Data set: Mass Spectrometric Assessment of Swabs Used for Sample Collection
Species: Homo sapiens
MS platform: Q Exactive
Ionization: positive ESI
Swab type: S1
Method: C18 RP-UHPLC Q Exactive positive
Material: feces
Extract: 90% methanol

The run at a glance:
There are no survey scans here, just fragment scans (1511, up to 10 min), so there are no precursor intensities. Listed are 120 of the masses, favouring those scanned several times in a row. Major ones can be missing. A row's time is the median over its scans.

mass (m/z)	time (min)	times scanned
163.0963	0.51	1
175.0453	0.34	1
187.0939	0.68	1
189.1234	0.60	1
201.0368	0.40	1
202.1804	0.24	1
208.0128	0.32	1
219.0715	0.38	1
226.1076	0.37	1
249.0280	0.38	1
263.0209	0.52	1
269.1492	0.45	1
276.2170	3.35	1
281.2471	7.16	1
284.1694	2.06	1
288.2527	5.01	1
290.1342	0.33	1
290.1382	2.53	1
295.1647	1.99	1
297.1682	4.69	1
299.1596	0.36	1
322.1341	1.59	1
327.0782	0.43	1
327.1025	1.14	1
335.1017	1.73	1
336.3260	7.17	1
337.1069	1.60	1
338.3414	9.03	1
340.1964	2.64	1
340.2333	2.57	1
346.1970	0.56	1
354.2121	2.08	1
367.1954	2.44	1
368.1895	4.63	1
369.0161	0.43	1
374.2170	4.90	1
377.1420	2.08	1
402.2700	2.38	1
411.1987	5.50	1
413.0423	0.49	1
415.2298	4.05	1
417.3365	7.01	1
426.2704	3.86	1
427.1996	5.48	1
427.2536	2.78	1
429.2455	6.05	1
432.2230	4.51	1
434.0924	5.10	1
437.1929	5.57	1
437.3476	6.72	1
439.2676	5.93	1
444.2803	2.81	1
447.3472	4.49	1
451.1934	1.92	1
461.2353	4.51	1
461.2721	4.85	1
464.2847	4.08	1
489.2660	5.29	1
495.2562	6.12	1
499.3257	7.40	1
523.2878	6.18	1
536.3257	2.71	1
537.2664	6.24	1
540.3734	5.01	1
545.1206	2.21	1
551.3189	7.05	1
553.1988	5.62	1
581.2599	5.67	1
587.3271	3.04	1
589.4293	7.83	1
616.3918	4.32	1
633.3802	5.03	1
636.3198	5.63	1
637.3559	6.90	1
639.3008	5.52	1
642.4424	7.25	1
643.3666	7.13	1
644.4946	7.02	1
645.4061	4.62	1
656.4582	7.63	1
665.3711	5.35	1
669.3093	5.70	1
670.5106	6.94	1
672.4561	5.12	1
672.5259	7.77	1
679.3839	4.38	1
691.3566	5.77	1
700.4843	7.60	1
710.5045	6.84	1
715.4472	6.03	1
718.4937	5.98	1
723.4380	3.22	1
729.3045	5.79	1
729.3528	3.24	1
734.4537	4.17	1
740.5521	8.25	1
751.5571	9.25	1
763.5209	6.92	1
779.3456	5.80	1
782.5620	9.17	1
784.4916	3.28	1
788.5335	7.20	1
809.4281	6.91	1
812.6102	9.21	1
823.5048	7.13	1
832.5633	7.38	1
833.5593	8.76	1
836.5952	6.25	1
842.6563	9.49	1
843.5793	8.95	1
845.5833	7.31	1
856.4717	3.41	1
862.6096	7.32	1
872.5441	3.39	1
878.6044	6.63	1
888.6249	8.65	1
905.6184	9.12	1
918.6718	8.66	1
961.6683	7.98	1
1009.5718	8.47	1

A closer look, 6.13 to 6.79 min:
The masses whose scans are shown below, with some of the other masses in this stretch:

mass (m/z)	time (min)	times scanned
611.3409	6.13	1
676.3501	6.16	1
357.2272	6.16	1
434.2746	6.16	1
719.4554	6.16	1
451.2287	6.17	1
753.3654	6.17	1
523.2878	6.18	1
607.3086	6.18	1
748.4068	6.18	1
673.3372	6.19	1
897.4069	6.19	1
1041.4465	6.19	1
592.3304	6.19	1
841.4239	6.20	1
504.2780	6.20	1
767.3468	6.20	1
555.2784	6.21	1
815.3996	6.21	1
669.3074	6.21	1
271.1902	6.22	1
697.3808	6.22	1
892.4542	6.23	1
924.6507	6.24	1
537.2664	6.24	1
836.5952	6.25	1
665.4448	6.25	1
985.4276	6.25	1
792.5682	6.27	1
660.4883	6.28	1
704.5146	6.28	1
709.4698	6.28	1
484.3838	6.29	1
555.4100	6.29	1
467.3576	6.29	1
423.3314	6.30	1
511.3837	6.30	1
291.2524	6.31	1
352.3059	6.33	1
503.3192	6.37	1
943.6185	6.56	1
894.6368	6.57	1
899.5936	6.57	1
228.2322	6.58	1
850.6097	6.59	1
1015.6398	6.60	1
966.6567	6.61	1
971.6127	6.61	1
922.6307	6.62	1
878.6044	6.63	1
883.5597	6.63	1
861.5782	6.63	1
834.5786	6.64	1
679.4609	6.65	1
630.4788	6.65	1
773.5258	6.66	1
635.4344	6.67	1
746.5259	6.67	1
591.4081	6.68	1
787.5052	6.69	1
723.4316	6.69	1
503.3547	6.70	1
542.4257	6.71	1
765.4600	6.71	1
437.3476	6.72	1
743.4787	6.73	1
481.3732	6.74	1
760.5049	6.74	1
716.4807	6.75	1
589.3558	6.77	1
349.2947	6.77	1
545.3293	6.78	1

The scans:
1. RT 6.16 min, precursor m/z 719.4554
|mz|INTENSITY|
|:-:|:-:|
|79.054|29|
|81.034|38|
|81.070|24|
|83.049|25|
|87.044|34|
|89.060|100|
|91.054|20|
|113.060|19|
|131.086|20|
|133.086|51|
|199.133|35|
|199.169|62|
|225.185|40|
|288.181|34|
Small ions: 131.086 C10H11+, 113.060 C6H9O2+, 91.054 C7H7+, 89.060 C4H9O2+, 87.044 C4H7O2+, 83.049 C5H7O+, 81.070 C6H9+, 81.034 C5H5O+, 79.054 C6H7+. Commonly read as 91.054 (benzyl or tropylium), 89.060 (polyethylene glycol unit), though other structures fit.

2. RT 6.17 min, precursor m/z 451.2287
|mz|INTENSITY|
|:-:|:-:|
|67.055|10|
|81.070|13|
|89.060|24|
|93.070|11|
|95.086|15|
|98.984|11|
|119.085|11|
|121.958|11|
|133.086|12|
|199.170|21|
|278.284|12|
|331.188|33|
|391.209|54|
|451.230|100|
Ion C22H36NaO8+, likely [M+Na]+ of C22H36O8; structure open. Confidence 0.99.
Fragment ions:
  67.055: C5H7+
  81.070: C6H9+
  89.060: C4H9O2+
  93.070: C7H9+
  95.086: C7H11+
  119.085: C9H11+
  199.170: C12H23O2+
  331.188: C18H28NaO4+
  391.209: C20H32NaO6+
  451.230: precursor

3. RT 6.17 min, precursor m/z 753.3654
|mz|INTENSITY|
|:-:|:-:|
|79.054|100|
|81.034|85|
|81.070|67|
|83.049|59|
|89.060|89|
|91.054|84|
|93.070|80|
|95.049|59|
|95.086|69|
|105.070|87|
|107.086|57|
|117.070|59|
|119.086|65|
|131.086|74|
Ion C36H58NaO15+, likely [M+Na]+ of C36H58O15; structure open. Another ion of the same compound would help confirm this. Confidence 0.73.
Fragment ions:
  79.054: C6H7+
  81.034: C5H5O+
  81.070: C6H9+
  83.049: C5H7O+
  89.060: C4H9O2+
  91.054: C7H7+
  93.070: C7H9+
  95.049: C6H7O+
  95.086: C7H11+
  105.070: C8H9+
  107.086: C8H11+
  117.070: C9H9+
  119.086: C9H11+
  131.086: C10H11+

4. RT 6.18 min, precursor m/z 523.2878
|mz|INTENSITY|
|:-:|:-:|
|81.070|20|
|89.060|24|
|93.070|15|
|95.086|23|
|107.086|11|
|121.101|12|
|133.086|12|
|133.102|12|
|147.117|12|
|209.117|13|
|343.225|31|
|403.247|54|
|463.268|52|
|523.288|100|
Ion C26H44NaO9+, likely [M+Na]+ of C26H44O9; structure open. Confidence 0.88.
Fragment ions:
  81.070: C6H9+
  89.060: C4H9O2+
  93.070: C7H9+
  95.086: C7H11+
  107.086: C8H11+
  121.101: C9H13+
  147.117: C11H15+
  209.117: C12H17O3+
  343.225: C20H32NaO3+
  463.268: C24H40NaO7+
  523.288: precursor

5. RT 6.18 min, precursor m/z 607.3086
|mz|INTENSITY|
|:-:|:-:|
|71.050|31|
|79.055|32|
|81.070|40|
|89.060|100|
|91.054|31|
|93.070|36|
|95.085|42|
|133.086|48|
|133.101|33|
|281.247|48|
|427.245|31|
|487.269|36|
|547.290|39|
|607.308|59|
Candidate ion formulas, none certain: C30H48NaO11+, score 0.29. Mass differences fit C2H4O2 to 547.290, C6H12O6 to 427.245. Small ions: 95.085 C7H11+, 93.070 C7H9+, 91.054 C7H7+, 89.060 C4H9O2+, 81.070 C6H9+, 79.055 C6H7+, 71.050 C4H7O+. Commonly read as 91.054 (benzyl or tropylium), 89.060 (polyethylene glycol unit), though other structures fit.

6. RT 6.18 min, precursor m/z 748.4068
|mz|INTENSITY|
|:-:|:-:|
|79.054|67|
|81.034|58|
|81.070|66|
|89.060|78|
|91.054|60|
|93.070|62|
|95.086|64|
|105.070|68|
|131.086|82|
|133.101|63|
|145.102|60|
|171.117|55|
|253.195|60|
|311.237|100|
Ion C36H62NO15+, likely [M+NH4]+ of C36H58O15; structure open. Confidence 0.79.
Fragment ions:
  79.054: C6H7+
  81.034: C5H5O+
  81.070: C6H9+
  89.060: C4H9O2+
  91.054: C7H7+
  93.070: C7H9+
  95.086: C7H11+
  105.070: C8H9+
  131.086: C10H11+
  145.102: C11H13+
  171.117: C13H15+
  253.195: C19H25+
  311.237: C22H31O+

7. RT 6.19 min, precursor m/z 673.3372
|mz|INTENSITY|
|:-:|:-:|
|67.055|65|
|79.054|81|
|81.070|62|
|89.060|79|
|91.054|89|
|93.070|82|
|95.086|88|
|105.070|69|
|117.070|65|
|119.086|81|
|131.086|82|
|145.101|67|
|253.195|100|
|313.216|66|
Candidate ion formulas, none certain: C40H49O9+, score 0.46. Small ions: 145.101 C11H13+, 131.086 C10H11+, 119.086 C9H11+, 117.070 C9H9+, 105.070 C8H9+, 95.086 C7H11+, 93.070 C7H9+, 91.054 C7H7+, 89.060 C4H9O2+, 81.070 C6H9+, 79.054 C6H7+, 67.055 C5H7+. Commonly read as 91.054 (benzyl or tropylium), 89.060 (polyethylene glycol unit), though other structures fit.

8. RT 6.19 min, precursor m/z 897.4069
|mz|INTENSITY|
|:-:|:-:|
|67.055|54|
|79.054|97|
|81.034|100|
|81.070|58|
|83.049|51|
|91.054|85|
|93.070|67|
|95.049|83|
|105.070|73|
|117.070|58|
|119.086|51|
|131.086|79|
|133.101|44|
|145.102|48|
Small ions: 145.102 C11H13+, 131.086 C10H11+, 119.086 C9H11+, 117.070 C9H9+, 105.070 C8H9+, 95.049 C6H7O+, 93.070 C7H9+, 91.054 C7H7+, 83.049 C5H7O+, 81.070 C6H9+, 81.034 C5H5O+, 79.054 C6H7+, 67.055 C5H7+. Commonly read as 91.054 (benzyl or tropylium), though other structures fit.

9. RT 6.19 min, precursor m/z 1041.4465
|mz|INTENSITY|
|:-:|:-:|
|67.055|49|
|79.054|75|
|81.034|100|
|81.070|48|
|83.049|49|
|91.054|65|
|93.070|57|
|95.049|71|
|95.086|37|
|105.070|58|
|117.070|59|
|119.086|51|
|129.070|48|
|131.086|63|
Small ions: 131.086 C10H11+, 129.070 C10H9+, 119.086 C9H11+, 117.070 C9H9+, 105.070 C8H9+, 95.086 C7H11+, 95.049 C6H7O+, 93.070 C7H9+, 91.054 C7H7+, 83.049 C5H7O+, 81.070 C6H9+, 81.034 C5H5O+, 79.054 C6H7+, 67.055 C5H7+. Commonly read as 91.054 (benzyl or tropylium), though other structures fit.

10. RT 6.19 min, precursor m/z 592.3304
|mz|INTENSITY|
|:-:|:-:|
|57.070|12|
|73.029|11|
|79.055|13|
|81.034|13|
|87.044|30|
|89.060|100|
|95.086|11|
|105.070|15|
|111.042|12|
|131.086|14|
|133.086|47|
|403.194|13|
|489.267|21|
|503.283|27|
Best ion formula, uncertain: C28H50NO12+. This spectrum alone may not be enough to confirm it. Confidence 0.54.
Fragment ions:
  57.070: C4H9+
  73.029: C3H5O2+
  79.055: C6H7+
  81.034: C5H5O+
  87.044: C4H7O2+
  89.060: C4H9O2+
  95.086: C7H11+
  105.070: C8H9+
  131.086: C10H11+

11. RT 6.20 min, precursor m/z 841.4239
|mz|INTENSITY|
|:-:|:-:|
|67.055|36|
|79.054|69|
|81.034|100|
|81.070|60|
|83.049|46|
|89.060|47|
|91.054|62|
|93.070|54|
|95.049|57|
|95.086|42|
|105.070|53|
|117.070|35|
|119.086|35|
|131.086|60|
Small ions: 131.086 C10H11+, 119.086 C9H11+, 117.070 C9H9+, 105.070 C8H9+, 95.086 C7H11+, 95.049 C6H7O+, 93.070 C7H9+, 91.054 C7H7+, 89.060 C4H9O2+, 83.049 C5H7O+, 81.070 C6H9+, 81.034 C5H5O+, 79.054 C6H7+, 67.055 C5H7+. Commonly read as 91.054 (benzyl or tropylium), 89.060 (polyethylene glycol unit), though other structures fit.

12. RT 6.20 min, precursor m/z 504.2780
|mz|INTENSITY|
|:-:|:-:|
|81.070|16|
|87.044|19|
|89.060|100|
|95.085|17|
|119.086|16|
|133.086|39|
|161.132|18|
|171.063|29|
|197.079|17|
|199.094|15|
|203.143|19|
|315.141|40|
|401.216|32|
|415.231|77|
Small ions: 161.132 C12H17+, 119.086 C9H11+, 95.085 C7H11+, 89.060 C4H9O2+, 87.044 C4H7O2+, 81.070 C6H9+. Commonly read as 89.060 (polyethylene glycol unit), though other structures fit.

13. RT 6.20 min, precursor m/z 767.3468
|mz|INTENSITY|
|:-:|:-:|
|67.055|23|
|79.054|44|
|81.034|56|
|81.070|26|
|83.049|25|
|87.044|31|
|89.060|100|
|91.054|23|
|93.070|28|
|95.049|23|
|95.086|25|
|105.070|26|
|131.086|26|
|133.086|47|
Small ions: 131.086 C10H11+, 105.070 C8H9+, 95.086 C7H11+, 95.049 C6H7O+, 93.070 C7H9+, 91.054 C7H7+, 89.060 C4H9O2+, 87.044 C4H7O2+, 83.049 C5H7O+, 81.070 C6H9+, 81.034 C5H5O+, 79.054 C6H7+, 67.055 C5H7+. Commonly read as 91.054 (benzyl or tropylium), 89.060 (polyethylene glycol unit), though other structures fit.

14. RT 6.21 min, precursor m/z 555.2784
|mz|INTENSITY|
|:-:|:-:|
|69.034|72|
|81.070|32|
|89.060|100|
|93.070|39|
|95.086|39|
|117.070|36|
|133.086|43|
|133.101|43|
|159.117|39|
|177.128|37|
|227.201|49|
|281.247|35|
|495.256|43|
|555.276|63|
Best ion formula, uncertain: C26H44NaO11+. Another ion of the same compound would help confirm this. Confidence 0.70.
Fragment ions:
  69.034: C4H5O+
  81.070: C6H9+
  89.060: C4H9O2+
  93.070: C7H9+
  95.086: C7H11+
  117.070: C9H9+
  159.117: C12H15+
  177.128: C12H17O+
  227.201: C14H27O2+
  281.247: C18H33O2+
  495.256: C24H40NaO9+
  555.276: precursor

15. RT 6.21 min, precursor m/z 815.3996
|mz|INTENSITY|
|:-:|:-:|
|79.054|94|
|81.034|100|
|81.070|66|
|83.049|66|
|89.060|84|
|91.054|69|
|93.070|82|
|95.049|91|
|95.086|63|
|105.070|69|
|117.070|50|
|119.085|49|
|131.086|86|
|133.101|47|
Small ions: 131.086 C10H11+, 119.085 C9H11+, 117.070 C9H9+, 105.070 C8H9+, 95.086 C7H11+, 95.049 C6H7O+, 93.070 C7H9+, 91.054 C7H7+, 89.060 C4H9O2+, 83.049 C5H7O+, 81.070 C6H9+, 81.034 C5H5O+, 79.054 C6H7+. Commonly read as 91.054 (benzyl or tropylium), 89.060 (polyethylene glycol unit), though other structures fit.

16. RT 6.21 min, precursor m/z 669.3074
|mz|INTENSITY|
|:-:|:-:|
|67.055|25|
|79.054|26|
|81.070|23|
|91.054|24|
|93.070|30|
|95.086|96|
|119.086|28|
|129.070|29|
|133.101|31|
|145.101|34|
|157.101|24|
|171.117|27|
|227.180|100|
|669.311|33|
Candidate ion formulas, none certain: C28H49N2O16+, score 0.46; C40H45O9+, score 0.08. Small ions: 171.117 C13H15+, 157.101 C12H13+, 145.101 C11H13+, 129.070 C10H9+, 119.086 C9H11+, 95.086 C7H11+, 93.070 C7H9+, 91.054 C7H7+, 81.070 C6H9+, 79.054 C6H7+, 67.055 C5H7+. Commonly read as 91.054 (benzyl or tropylium), though other structures fit.

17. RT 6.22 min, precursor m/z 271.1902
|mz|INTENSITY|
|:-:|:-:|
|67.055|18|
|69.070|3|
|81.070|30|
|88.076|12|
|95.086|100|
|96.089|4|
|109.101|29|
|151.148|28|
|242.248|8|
Ion C15H27O4+, likely [M+H]+ of C15H26O4; structure open. Confidence 0.89.
Fragment ions:
  67.055: C5H7+
  81.070: C6H9+
  95.086: C7H11+
  109.101: C8H13+
  151.148: C11H19+

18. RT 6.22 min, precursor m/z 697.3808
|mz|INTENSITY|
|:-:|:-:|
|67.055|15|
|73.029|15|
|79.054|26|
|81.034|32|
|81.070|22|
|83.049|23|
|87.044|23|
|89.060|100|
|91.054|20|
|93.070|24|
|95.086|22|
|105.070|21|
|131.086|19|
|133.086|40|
Candidate ion formulas, none certain: C36H57O13+, score 0.20. Small ions: 131.086 C10H11+, 105.070 C8H9+, 95.086 C7H11+, 93.070 C7H9+, 91.054 C7H7+, 89.060 C4H9O2+, 87.044 C4H7O2+, 83.049 C5H7O+, 81.070 C6H9+, 81.034 C5H5O+, 79.054 C6H7+, 73.029 C3H5O2+, 67.055 C5H7+. Commonly read as 91.054 (benzyl or tropylium), 89.060 (polyethylene glycol unit), though other structures fit.

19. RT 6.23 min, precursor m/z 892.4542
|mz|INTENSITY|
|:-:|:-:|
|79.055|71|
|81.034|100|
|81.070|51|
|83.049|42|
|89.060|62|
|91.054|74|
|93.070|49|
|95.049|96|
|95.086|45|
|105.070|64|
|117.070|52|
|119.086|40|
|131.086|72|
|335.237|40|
Small ions: 131.086 C10H11+, 119.086 C9H11+, 117.070 C9H9+, 105.070 C8H9+, 95.086 C7H11+, 95.049 C6H7O+, 93.070 C7H9+, 91.054 C7H7+, 89.060 C4H9O2+, 83.049 C5H7O+, 81.070 C6H9+, 81.034 C5H5O+, 79.055 C6H7+. Commonly read as 91.054 (benzyl or tropylium), 89.060 (polyethylene glycol unit), though other structures fit.

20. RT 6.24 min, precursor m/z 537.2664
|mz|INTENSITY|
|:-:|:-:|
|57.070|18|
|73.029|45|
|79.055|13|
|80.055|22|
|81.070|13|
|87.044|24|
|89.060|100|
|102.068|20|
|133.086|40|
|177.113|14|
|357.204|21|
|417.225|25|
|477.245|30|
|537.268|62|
Ion C26H42NaO10+, likely [M+Na]+ of C26H42O10; structure open. Confidence 0.94.
Fragment ions:
  57.070: C4H9+
  73.029: C3H5O2+
  79.055: C6H7+
  81.070: C6H9+
  87.044: C4H7O2+
  89.060: C4H9O2+
  177.113: C8H17O4+
  357.204: C20H30NaO4+
  417.225: C22H34NaO6+
  477.245: C24H38NaO8+
  537.268: precursor

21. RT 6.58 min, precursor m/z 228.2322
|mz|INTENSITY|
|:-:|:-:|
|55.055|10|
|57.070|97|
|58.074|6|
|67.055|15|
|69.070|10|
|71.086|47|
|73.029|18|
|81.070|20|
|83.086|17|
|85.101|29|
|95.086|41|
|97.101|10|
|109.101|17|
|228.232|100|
Composition C14H30NO+; not identified further. Confidence 1.00.
Fragment ions:
  55.055: C4H7+
  57.070: C4H9+
  67.055: C5H7+
  69.070: C5H9+
  71.086: C5H11+
  81.070: C6H9+
  83.086: C6H11+
  85.101: C6H13+
  95.086: C7H11+
  97.101: C7H13+
  109.101: C8H13+
  228.232: precursor

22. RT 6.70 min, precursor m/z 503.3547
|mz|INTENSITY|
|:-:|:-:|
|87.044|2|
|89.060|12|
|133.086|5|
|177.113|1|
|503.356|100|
Ion C25H52NaO8+, likely [M+Na]+ of C25H52O8; structure open. Confidence 0.91. Class: Organooxygen compounds. Another ion of the same compound would help confirm this.
Fragment ions:
  87.044: C4H7O2+
  89.060: C4H9O2+
  177.113: C8H17O4+
  503.356: precursor

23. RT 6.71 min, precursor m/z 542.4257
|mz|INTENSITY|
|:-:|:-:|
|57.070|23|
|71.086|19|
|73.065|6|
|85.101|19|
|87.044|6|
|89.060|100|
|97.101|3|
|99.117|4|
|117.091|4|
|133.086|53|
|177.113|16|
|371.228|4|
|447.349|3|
[M+NH4]+ of C27H56O9; a weak lead is CCCCCCCCCCCOCCOCCOCCOCCOCCOCCOCCOCCO or something close to it. Confidence 0.61. Class: Organooxygen compounds.
Fragment ions:
  57.070: C4H9+
  71.086: C5H11+
  73.065: C4H9O+
  85.101: C6H13+
  87.044: C4H7O2+
  89.060: C4H9O2+
  99.117: C7H15+
  117.091: C6H13O2+
  177.113: C8H17O4+

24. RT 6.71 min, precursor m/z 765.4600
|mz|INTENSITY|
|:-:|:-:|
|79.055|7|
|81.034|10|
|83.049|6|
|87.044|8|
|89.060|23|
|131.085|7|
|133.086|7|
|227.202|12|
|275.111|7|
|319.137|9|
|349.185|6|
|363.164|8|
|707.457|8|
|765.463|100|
[M+Na]+ of C36H70O15; a weak lead is CCCCCCCCCCCC(=O)OCCOCCOCCOCCOCCOCCOCCOCCOCCOCCOCCOCC(=O)O or something close to it. Confidence 0.63.
Fragment ions:
  79.055: C6H7+
  81.034: C5H5O+
  83.049: C5H7O+
  87.044: C4H7O2+
  89.060: C4H9O2+
  131.085: C10H11+
  275.111: C10H20NaO7+
  319.137: C12H24NaO8+
  765.463: precursor

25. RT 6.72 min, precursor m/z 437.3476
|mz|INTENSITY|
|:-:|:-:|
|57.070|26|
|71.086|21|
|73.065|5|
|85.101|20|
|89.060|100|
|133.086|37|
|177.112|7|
[M+H]+ of C23H48O7; a weak lead is CCCCCCCCCCCOCCOCCOCCOCCOCCOCCO or something close to it. Confidence 0.60. Class: Organooxygen compounds.
Fragment ions:
  57.070: C4H9+
  71.086: C5H11+
  73.065: C4H9O+
  85.101: C6H13+
  89.060: C4H9O2+
  177.112: C8H17O4+

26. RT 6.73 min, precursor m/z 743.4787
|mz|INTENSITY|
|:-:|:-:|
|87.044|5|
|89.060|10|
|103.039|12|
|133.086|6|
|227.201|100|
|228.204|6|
Comes out with scan 24, and together they fit one molecule, C36H70O15, as [M+Na]+ there and [M+H]+ here. So this ion is probably C36H71O15+.
Fragment ions:
  87.044: C4H7O2+
  89.060: C4H9O2+
  103.039: C4H7O3+
  227.201: C14H27O2+

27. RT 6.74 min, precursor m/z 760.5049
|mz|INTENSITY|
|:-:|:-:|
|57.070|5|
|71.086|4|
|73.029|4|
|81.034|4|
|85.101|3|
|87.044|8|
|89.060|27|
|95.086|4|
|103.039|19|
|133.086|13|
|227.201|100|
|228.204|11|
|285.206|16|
Appears at about the same time as scan 24, and the two masses fit one molecule, C36H70O15, as [M+Na]+ there and [M+NH4]+ here. [M+NH4]+ of C36H70O15; a weak lead is CCCCCCCCCCCC(=O)OCCOCCOCCOCCOCCOCCOCCOCCOCCOCCOCCOCC(=O)O or something close to it. Confidence 0.65. Class: Carboxylic acids and derivatives.
Fragment ions:
  57.070: C4H9+
  81.034: C5H5O+
  87.044: C4H7O2+
  89.060: C4H9O2+
  103.039: C4H7O3+
  227.201: C14H27O2+
  285.206: C16H29O4+

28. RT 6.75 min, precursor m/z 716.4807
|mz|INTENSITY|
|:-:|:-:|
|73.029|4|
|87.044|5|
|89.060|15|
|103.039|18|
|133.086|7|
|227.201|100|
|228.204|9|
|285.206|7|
[M+NH4]+ of C34H66O14; a weak lead is CCCCCCCCCCCC(=O)OCCOCCOCCOCCOCCOCCOCCOCCOCCOCCOCC(=O)O or something close to it. Confidence 0.64. Class: Carboxylic acids and derivatives.
Fragment ions:
  87.044: C4H7O2+
  89.060: C4H9O2+
  103.039: C4H7O3+
  227.201: C14H27O2+
  285.206: C16H29O4+

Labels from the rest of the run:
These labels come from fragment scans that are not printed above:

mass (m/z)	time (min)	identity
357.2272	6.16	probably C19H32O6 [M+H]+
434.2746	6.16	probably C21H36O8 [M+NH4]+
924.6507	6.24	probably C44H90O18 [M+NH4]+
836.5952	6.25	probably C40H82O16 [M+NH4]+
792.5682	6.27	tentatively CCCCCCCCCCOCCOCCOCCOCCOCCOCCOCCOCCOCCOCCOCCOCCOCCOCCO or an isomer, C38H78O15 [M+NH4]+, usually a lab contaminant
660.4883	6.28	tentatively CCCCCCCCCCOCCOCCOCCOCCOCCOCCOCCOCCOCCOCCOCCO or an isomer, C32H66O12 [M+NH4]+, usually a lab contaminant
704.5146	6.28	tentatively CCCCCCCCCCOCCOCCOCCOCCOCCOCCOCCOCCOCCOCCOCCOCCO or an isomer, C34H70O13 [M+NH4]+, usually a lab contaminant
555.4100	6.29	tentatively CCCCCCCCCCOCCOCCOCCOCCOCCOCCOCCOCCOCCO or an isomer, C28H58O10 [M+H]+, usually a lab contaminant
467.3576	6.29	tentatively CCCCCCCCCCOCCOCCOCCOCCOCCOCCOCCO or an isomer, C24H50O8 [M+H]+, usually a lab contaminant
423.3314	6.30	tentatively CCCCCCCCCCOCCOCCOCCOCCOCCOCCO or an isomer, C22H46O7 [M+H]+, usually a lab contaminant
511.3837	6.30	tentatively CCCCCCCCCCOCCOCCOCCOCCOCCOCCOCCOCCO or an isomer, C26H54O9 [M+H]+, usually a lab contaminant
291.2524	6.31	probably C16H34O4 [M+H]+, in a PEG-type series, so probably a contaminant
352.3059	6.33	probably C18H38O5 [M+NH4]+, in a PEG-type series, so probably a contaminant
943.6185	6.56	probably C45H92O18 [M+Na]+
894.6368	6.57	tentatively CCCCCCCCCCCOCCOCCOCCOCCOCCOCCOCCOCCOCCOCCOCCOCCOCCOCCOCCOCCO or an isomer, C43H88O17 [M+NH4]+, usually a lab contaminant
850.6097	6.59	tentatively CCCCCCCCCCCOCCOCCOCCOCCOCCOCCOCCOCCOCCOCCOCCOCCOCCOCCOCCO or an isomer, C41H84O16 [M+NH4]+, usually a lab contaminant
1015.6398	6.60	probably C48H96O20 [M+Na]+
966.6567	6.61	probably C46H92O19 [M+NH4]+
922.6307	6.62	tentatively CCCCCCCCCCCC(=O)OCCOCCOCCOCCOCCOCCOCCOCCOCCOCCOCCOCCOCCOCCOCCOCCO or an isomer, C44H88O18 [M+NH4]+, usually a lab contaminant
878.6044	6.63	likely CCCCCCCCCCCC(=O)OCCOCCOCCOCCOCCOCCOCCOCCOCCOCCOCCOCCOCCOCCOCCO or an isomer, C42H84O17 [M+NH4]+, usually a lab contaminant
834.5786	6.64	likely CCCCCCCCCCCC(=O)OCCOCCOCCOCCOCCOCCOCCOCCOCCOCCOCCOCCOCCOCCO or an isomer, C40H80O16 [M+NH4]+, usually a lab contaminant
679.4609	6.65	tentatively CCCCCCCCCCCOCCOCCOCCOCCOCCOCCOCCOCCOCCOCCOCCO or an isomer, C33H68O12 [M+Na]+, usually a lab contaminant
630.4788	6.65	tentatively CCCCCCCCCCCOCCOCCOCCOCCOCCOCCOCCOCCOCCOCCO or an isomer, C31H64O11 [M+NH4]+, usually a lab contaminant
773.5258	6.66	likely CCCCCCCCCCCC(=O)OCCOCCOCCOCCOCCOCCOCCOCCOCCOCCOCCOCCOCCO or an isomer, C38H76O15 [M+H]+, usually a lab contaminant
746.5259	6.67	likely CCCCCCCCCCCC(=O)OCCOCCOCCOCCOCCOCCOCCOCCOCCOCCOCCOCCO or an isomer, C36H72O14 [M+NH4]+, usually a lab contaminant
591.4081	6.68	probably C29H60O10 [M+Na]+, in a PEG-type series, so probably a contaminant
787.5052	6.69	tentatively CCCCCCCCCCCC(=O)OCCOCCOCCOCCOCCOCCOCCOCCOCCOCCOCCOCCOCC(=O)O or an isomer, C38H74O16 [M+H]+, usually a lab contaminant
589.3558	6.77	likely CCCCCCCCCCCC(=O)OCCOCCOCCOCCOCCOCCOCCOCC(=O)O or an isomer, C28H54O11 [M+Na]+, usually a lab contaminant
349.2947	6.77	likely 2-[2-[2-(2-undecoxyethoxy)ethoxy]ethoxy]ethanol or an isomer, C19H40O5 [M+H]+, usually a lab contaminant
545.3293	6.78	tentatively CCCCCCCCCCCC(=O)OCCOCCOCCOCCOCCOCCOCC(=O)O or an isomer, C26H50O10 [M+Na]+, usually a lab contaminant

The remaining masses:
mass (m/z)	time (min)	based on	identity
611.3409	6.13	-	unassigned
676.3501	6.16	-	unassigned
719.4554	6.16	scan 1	unassigned
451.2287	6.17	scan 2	probably C22H36O8 [M+Na]+
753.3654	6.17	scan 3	probably C36H58O15 [M+Na]+
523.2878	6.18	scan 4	probably C26H44O9 [M+Na]+
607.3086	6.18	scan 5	unassigned
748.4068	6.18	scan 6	probably C36H58O15 [M+NH4]+
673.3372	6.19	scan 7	unassigned
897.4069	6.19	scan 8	unassigned
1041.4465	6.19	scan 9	unassigned
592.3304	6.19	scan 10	tentatively C28H50NO12+
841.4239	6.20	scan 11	unassigned
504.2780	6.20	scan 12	unassigned
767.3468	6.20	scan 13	unassigned
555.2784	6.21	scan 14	tentatively C26H44NaO11+
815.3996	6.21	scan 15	unassigned
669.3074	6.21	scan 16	unassigned
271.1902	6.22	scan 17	probably C15H26O4 [M+H]+
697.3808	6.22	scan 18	unassigned
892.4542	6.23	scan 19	unassigned
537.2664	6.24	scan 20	probably C26H42O10 [M+Na]+
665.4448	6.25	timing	probably [M+Na]+ of the molecule that gives 660.4883 (tentatively CCCCCCCCCCOCCOCCOCCOCCOCCOCCOCCOCCOCCOCCOCCO or an isomer), usually a lab contaminant
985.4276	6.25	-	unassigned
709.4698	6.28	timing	probably [M+Na]+ of the molecule that gives 704.5146 (C34H70O13), usually a lab contaminant
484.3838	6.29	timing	probably [M+NH4]+ of the molecule that gives 467.3576 (tentatively CCCCCCCCCCOCCOCCOCCOCCOCCOCCOCCO or an isomer), usually a lab contaminant
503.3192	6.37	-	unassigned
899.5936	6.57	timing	probably [M+Na]+ of the molecule that gives 894.6368 (C43H88O17), usually a lab contaminant
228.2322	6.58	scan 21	C14H30NO+
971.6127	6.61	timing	probably [M+Na]+ of the molecule that gives 966.6567 (C46H92O19)
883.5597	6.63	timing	probably [M+Na]+ of the molecule that gives 878.6044 (C42H84O17), usually a lab contaminant
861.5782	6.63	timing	probably [M+H]+ of the molecule that gives 878.6044 (C42H84O17), usually a lab contaminant
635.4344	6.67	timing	probably [M+Na]+ of the molecule that gives 630.4788 (tentatively CCCCCCCCCCCOCCOCCOCCOCCOCCOCCOCCOCCOCCOCCO or an isomer), usually a lab contaminant
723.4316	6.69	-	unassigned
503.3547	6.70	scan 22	probably C25H52O8 [M+Na]+, in a PEG-type series, so probably a contaminant
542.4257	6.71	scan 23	tentatively CCCCCCCCCCCOCCOCCOCCOCCOCCOCCOCCOCCO or an isomer, C27H56O9 [M+NH4]+, usually a lab contaminant
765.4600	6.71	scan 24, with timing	probably [M+Na]+ of the molecule that gives 760.5049 (C36H70O15), usually a lab contaminant
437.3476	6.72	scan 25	tentatively CCCCCCCCCCCOCCOCCOCCOCCOCCOCCO or an isomer, C23H48O7 [M+H]+, usually a lab contaminant
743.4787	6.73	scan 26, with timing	probably [M+H]+ of the molecule that gives 760.5049 (C36H70O15), usually a lab contaminant
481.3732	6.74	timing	probably [M+H]+ of the molecule that gives 503.3547 (C25H52O8), in a PEG-type series, so probably a contaminant
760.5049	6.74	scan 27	tentatively CCCCCCCCCCCC(=O)OCCOCCOCCOCCOCCOCCOCCOCCOCCOCCOCCOCC(=O)O or an isomer, C36H70O15 [M+NH4]+, usually a lab contaminant
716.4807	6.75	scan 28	tentatively CCCCCCCCCCCC(=O)OCCOCCOCCOCCOCCOCCOCCOCCOCCOCCOCC(=O)O or an isomer, C34H66O14 [M+NH4]+, usually a lab contaminant

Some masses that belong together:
- At 6.28 min, 2 masses probably come from one molecule, tentatively CCCCCCCCCCOCCOCCOCCOCCOCCOCCOCCOCCOCCOCCOCCO or an isomer (C32H66O12), usually a lab contaminant: 660.4883 [M+NH4]+ and 665.4448 [M+Na]+.
- At 6.28 min, 2 masses probably come from one molecule, tentatively CCCCCCCCCCOCCOCCOCCOCCOCCOCCOCCOCCOCCOCCOCCOCCO or an isomer (C34H70O13), usually a lab contaminant: 704.5146 [M+NH4]+ and 709.4698 [M+Na]+.
- At 6.29 min, 2 masses probably come from one molecule, tentatively CCCCCCCCCCOCCOCCOCCOCCOCCOCCOCCO or an isomer (C24H50O8), usually a lab contaminant: 467.3576 [M+H]+ and 484.3838 [M+NH4]+.
- At 6.57 min, 2 masses probably come from one molecule, tentatively CCCCCCCCCCCOCCOCCOCCOCCOCCOCCOCCOCCOCCOCCOCCOCCOCCOCCOCCOCCO or an isomer (C43H88O17), usually a lab contaminant: 894.6368 [M+NH4]+ and 899.5936 [M+Na]+.
- At 6.61 min, 2 masses probably come from one molecule, C46H92O19: 966.6567 [M+NH4]+ and 971.6127 [M+Na]+.
- At 6.63 min, 3 masses probably come from one molecule, likely CCCCCCCCCCCC(=O)OCCOCCOCCOCCOCCOCCOCCOCCOCCOCCOCCOCCOCCOCCOCCO or an isomer (C42H84O17), usually a lab contaminant: 878.6044 [M+NH4]+, 861.5782 [M+H]+ and 883.5597 [M+Na]+.
- At 6.65 min, 2 masses probably come from one molecule, tentatively CCCCCCCCCCCOCCOCCOCCOCCOCCOCCOCCOCCOCCOCCO or an isomer (C31H64O11), usually a lab contaminant: 630.4788 [M+NH4]+ and 635.4344 [M+Na]+.
- At 6.70 min, 2 masses probably come from one molecule, C25H52O8, in a PEG-type series, so probably a contaminant: 503.3547 [M+Na]+ and 481.3732 [M+H]+.
- At 6.74 min, 3 masses probably come from one molecule, tentatively CCCCCCCCCCCC(=O)OCCOCCOCCOCCOCCOCCOCCOCCOCCOCCOCCOCC(=O)O or an isomer (C36H70O15), usually a lab contaminant: 760.5049 [M+NH4]+, 743.4787 [M+H]+ and 765.4600 [M+Na]+.